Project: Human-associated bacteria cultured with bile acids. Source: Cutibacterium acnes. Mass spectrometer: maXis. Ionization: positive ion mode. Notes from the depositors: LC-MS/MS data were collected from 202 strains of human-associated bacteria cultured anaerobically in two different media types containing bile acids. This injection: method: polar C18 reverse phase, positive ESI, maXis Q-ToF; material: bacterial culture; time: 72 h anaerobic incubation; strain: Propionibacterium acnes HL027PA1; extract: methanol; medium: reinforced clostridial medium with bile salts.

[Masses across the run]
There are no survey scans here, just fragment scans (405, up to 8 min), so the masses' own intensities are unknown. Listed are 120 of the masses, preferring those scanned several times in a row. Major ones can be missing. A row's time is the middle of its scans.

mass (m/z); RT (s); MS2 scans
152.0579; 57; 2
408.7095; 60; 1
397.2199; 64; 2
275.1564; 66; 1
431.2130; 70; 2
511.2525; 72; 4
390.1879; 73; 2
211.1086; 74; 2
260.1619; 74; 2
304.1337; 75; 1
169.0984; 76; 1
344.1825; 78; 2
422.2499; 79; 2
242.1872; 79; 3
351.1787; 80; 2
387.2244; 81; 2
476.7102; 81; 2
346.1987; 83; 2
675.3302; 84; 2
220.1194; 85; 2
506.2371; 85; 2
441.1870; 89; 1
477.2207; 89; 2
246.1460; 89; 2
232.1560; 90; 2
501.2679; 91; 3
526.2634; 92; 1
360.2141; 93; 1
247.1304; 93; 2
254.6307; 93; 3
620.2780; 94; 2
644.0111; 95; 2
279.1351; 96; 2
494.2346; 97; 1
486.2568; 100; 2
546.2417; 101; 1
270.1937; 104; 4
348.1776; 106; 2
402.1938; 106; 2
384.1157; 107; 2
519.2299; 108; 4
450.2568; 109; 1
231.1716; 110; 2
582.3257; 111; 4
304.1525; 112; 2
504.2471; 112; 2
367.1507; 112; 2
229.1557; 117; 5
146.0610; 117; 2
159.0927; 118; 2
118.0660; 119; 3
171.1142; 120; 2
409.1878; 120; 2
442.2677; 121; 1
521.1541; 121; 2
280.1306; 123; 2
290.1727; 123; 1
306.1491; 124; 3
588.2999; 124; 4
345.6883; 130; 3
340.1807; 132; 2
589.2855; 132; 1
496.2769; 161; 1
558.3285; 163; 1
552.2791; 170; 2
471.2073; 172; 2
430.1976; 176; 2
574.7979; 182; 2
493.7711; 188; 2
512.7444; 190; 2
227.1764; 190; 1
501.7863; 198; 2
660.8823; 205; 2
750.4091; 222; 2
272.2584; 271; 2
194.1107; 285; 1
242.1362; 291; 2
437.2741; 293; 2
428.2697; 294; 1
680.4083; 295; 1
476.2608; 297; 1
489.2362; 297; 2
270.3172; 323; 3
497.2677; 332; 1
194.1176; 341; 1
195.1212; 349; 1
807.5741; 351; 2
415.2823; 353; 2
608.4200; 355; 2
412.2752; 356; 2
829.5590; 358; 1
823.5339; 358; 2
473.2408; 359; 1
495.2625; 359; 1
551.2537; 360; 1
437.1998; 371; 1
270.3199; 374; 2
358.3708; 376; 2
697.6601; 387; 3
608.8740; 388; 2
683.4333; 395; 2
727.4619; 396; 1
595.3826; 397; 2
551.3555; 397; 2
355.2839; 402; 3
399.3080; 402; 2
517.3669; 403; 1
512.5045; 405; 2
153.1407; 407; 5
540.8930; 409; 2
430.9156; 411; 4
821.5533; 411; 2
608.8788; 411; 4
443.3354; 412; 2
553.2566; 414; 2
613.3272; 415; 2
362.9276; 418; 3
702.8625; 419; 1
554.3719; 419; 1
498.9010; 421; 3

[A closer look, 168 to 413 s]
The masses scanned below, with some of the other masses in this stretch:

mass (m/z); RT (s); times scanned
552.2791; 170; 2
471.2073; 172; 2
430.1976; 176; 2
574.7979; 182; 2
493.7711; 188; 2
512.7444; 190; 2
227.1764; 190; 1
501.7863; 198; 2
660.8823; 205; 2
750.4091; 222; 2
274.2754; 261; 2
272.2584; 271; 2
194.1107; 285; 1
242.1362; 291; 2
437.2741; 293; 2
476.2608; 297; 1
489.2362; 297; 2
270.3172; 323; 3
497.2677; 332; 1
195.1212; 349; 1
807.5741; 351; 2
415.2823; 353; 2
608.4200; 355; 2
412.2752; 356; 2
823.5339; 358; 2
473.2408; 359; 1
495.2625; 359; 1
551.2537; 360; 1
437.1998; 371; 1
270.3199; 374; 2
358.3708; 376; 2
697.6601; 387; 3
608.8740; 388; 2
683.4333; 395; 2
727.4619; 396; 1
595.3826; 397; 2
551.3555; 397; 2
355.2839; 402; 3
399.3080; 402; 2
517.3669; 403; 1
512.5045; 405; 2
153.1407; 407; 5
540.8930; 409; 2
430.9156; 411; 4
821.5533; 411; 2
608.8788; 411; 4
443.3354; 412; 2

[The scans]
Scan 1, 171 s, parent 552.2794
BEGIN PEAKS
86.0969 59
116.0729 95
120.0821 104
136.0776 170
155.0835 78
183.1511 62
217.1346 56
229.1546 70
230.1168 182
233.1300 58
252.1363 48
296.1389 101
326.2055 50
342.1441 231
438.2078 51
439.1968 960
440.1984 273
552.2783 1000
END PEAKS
Tentatively CCC(C)C(NC(=O)C1CCCN1C(=O)C(Cc1ccccc1)NC(=O)C1CCCN1C(=O)CN)C(=O)O or a related isomer (C27H39N5O6, [M+Na]+).
Fragment ions: 86.0969: C5H12N+ | 217.1346: C13H17N2O+ | 229.1546: C11H21N2O3+ | 230.1168: C14H16NO2+ | 252.1363: C15H19NNaO+ | 296.1389: C17H18N3O2+ | 552.2783: C27H39N5NaO6+ precursor
Possible structures for C27H39N5O6 [M+Na]+ (probability): CCC(C)C(NC(=O)C1CCCN1C(=O)C(Cc1ccccc1)NC(=O)C1CCCN1C(=O)CN)C(=O)O: 0.11 | CC(C)CC(NC(=O)C1CCCN1C(=O)C(Cc1ccccc1)NC(=O)C1CCCN1C(=O)CN)C(=O)O: 0.05 | something else: 0.84

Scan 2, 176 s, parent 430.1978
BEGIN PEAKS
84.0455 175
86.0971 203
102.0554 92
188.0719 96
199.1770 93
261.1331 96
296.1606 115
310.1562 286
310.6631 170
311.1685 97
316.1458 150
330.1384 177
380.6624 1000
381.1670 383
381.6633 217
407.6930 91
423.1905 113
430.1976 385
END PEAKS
Low-mass fragments fit 102.0554 C4H8NO2+, 86.0971 C5H12N+. Commonly read as 86.0971 (leucine or isoleucine immonium), though other structures fit. Formula: undetermined. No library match.

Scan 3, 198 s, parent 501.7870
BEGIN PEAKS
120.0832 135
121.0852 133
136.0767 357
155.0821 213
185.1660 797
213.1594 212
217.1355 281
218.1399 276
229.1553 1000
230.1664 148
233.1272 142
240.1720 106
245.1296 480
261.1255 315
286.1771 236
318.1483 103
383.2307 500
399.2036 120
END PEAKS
Low-mass fragments fit 121.0852 C5H13O3+. Formula: undetermined. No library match.

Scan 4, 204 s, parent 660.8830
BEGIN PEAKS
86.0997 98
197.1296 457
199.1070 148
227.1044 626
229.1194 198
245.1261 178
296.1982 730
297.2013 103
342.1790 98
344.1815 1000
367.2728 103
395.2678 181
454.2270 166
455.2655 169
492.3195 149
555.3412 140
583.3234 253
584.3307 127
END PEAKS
Formula: undetermined. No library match.

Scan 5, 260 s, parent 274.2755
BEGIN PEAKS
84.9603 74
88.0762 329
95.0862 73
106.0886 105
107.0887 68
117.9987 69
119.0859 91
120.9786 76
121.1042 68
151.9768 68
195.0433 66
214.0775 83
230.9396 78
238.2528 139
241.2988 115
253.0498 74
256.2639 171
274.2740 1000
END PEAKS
Ion formula probably C16H36NO2+.

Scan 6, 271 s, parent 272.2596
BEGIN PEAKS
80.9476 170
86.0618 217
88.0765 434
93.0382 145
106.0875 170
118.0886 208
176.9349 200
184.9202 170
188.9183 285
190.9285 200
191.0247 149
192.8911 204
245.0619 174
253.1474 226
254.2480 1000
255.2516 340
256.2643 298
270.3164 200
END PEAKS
Ion formula probably C16H34NO2+. Some main peaks are unassigned, so the spectrum may be mixed.

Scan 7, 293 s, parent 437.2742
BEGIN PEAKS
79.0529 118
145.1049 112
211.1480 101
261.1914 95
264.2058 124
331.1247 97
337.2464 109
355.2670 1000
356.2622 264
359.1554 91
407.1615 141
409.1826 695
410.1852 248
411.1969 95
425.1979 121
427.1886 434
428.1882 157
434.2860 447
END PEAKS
Ion formula probably C25H41O4S+. A better scan would help confirm this. Some main peaks are unassigned, so the spectrum may be mixed.

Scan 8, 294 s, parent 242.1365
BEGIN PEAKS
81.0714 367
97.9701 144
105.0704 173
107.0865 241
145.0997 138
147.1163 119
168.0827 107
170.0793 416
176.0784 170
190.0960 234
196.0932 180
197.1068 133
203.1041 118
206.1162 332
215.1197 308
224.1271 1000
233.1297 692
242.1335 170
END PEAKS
Neutral losses: 2 H2O to 206.1162. Formula: undetermined. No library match.

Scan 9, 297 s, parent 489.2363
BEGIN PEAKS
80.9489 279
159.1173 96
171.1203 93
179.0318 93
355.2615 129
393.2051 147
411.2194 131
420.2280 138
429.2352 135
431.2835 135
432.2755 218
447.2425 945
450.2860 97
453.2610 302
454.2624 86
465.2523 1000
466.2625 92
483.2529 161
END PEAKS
Neutral losses: HCl to 453.2610. Low-mass fragments fit 159.1173 C12H15+. Formula: undetermined. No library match.

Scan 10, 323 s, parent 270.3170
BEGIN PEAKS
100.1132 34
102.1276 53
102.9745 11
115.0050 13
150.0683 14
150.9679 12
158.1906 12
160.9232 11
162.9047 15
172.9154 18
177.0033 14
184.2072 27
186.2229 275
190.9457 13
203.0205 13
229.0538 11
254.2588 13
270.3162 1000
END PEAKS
The ion is C18H40N+. A better scan would help confirm this.

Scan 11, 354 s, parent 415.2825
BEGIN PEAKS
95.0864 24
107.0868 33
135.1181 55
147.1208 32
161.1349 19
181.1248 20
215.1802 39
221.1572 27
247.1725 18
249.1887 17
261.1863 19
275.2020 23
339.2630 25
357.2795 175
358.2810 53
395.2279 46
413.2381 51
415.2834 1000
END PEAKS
The ion is C24H40NaO4+. A better scan would help confirm this.

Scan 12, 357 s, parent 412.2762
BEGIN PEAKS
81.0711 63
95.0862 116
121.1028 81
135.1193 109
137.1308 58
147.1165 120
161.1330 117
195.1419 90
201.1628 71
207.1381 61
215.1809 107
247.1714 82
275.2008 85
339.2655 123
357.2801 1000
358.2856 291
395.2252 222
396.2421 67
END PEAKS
Low-mass fragments fit 161.1330 C12H17+, 147.1165 C11H15+, 95.0862 C7H11+. Formula: undetermined. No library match.

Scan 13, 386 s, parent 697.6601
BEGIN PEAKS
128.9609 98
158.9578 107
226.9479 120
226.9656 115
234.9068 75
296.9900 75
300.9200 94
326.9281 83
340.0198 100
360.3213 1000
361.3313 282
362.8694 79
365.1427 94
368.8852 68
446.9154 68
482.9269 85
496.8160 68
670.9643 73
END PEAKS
The ion is C44H86N2NaO2+. A better scan would help confirm this.

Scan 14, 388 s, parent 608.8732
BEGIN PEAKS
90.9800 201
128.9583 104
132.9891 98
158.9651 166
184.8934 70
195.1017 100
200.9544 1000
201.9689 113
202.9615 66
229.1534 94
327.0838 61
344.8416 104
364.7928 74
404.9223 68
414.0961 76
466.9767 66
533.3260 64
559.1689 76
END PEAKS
Reads as inorganic or metal-containing ion.

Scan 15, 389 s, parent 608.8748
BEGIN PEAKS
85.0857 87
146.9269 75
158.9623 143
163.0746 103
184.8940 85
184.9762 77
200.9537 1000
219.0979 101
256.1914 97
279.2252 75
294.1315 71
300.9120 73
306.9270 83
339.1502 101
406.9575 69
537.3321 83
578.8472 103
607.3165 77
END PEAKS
Reads as inorganic or metal-containing ion. A better scan would help confirm this.

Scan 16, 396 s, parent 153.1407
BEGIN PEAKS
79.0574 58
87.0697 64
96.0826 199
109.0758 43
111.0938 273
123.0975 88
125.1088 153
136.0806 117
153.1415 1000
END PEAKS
Neutral losses: C2H4 to 125.1088, C3H6 to 111.0938. Formula: undetermined. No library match.

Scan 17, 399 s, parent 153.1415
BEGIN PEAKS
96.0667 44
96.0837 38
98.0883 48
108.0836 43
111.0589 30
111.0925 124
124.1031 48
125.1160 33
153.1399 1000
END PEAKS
Neutral losses: C2H7N to 108.0836. Formula: undetermined. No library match.

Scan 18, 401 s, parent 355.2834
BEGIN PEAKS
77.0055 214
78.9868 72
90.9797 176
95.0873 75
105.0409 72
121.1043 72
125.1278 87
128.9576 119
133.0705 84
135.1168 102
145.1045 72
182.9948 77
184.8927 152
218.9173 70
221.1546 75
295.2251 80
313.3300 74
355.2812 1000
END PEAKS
Low-mass fragments fit 135.1168 C10H15+. Formula: undetermined. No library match.

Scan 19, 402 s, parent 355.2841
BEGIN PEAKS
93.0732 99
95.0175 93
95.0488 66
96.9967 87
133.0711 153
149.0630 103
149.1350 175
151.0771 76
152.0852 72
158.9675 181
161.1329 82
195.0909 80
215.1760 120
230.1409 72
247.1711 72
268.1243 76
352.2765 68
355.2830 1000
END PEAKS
Ion formula probably C21H39O4+. A better scan would help confirm this.

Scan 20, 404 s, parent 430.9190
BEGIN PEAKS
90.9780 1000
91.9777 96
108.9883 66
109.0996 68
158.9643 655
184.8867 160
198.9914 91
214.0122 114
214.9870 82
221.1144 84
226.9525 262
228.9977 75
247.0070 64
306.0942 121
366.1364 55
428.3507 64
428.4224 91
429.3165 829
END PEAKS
Reads as inorganic or metal-containing ion.

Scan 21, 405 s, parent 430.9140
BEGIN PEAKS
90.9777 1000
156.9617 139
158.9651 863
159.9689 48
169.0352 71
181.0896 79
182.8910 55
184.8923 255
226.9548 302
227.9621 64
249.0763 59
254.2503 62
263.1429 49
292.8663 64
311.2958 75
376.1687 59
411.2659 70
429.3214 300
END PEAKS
Reads as salt cluster ion.

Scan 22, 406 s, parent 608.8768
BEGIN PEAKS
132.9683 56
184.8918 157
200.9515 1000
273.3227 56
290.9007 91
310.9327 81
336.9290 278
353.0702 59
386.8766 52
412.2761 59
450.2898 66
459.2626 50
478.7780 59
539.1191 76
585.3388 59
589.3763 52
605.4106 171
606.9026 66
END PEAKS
Reads as inorganic or metal-containing ion. A better scan would help confirm this.

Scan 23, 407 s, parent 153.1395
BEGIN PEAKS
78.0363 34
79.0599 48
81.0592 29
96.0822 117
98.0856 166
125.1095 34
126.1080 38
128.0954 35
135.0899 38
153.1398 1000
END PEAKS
The ion is C9H17N2+. A better scan would help confirm this.

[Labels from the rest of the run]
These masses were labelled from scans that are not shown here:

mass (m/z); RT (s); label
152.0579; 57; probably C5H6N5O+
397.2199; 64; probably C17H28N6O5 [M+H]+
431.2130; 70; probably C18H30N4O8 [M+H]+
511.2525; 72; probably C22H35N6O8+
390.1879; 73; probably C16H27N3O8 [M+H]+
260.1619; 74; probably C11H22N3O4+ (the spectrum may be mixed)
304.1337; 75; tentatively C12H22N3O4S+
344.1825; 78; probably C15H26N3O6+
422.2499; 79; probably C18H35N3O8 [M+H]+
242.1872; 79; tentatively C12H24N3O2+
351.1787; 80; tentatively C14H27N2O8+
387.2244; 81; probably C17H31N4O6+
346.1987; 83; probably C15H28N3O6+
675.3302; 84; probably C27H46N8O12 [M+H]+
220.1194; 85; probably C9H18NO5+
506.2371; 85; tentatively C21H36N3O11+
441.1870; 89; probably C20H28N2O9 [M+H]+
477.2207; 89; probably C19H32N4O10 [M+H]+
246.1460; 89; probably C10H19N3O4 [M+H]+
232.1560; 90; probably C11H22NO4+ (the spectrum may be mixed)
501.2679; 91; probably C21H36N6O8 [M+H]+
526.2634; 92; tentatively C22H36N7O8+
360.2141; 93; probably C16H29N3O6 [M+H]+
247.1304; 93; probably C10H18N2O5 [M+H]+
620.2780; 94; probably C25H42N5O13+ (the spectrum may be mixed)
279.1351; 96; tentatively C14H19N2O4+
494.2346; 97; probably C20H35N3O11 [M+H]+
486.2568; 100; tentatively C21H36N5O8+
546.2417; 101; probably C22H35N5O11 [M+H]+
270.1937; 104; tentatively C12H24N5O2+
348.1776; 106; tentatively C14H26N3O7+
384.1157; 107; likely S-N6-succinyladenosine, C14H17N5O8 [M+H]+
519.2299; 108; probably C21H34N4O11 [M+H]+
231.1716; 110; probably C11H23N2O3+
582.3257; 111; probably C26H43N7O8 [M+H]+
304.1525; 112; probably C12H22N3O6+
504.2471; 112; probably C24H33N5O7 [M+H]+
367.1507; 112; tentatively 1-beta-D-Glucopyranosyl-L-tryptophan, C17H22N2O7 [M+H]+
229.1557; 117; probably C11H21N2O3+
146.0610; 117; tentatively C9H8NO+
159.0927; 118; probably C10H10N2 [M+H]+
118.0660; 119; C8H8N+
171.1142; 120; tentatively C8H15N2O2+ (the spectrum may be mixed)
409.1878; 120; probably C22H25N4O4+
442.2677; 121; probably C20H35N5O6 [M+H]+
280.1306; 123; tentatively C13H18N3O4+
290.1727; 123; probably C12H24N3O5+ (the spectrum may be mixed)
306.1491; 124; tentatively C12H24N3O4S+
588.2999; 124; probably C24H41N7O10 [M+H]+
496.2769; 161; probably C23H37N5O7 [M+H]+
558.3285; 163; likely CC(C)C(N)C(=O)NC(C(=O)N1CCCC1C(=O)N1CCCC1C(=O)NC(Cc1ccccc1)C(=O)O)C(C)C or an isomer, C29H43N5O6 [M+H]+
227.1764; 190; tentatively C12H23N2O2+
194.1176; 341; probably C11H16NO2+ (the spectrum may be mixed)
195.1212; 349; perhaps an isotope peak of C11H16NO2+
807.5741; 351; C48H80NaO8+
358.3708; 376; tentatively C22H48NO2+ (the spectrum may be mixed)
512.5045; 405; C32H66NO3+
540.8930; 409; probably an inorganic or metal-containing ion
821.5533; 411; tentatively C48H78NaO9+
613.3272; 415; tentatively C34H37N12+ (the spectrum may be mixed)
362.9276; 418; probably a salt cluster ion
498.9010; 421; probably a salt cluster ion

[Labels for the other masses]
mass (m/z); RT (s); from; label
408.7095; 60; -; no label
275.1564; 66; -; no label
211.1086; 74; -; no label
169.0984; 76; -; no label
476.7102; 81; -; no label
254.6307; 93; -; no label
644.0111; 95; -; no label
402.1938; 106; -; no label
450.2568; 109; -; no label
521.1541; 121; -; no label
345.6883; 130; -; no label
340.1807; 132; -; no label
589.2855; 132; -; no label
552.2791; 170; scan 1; tentatively CCC(C)C(NC(=O)C1CCCN1C(=O)C(Cc1ccccc1)NC(=O)C1CCCN1C(=O)CN)C(=O)O or an isomer, C27H39N5O6 [M+Na]+
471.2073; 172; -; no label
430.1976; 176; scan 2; no label
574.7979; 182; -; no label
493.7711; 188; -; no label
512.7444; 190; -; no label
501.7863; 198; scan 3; no label
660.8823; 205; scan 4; no label
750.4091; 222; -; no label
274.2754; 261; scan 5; tentatively C16H36NO2+
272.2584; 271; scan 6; tentatively C16H34NO2+ (the spectrum may be mixed)
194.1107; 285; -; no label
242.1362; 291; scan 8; no label
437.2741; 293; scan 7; tentatively C25H41O4S+ (the spectrum may be mixed)
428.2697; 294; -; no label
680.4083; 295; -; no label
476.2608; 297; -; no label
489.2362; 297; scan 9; no label
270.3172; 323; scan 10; probably C18H40N+
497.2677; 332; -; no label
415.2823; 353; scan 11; probably C24H40NaO4+
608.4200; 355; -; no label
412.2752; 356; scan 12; no label
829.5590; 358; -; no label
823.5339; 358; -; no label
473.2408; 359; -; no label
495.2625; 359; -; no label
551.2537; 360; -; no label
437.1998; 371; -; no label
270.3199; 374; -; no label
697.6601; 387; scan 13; probably C44H86N2NaO2+
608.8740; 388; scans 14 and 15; probably an inorganic or metal-containing ion
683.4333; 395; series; probably a PEG-type polymer or detergent, in a series with steps of C2H4O
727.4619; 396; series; probably a PEG-type polymer or detergent, in a series with steps of C2H4O
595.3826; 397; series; probably a PEG-type polymer or detergent, in a series with steps of C2H4O
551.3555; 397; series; probably a PEG-type polymer or detergent, in a series with steps of C2H4O
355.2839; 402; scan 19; tentatively C21H39O4+
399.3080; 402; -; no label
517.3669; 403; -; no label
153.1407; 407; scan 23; probably C9H17N2+
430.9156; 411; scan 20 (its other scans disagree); probably an inorganic or metal-containing ion
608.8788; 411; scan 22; probably an inorganic or metal-containing ion
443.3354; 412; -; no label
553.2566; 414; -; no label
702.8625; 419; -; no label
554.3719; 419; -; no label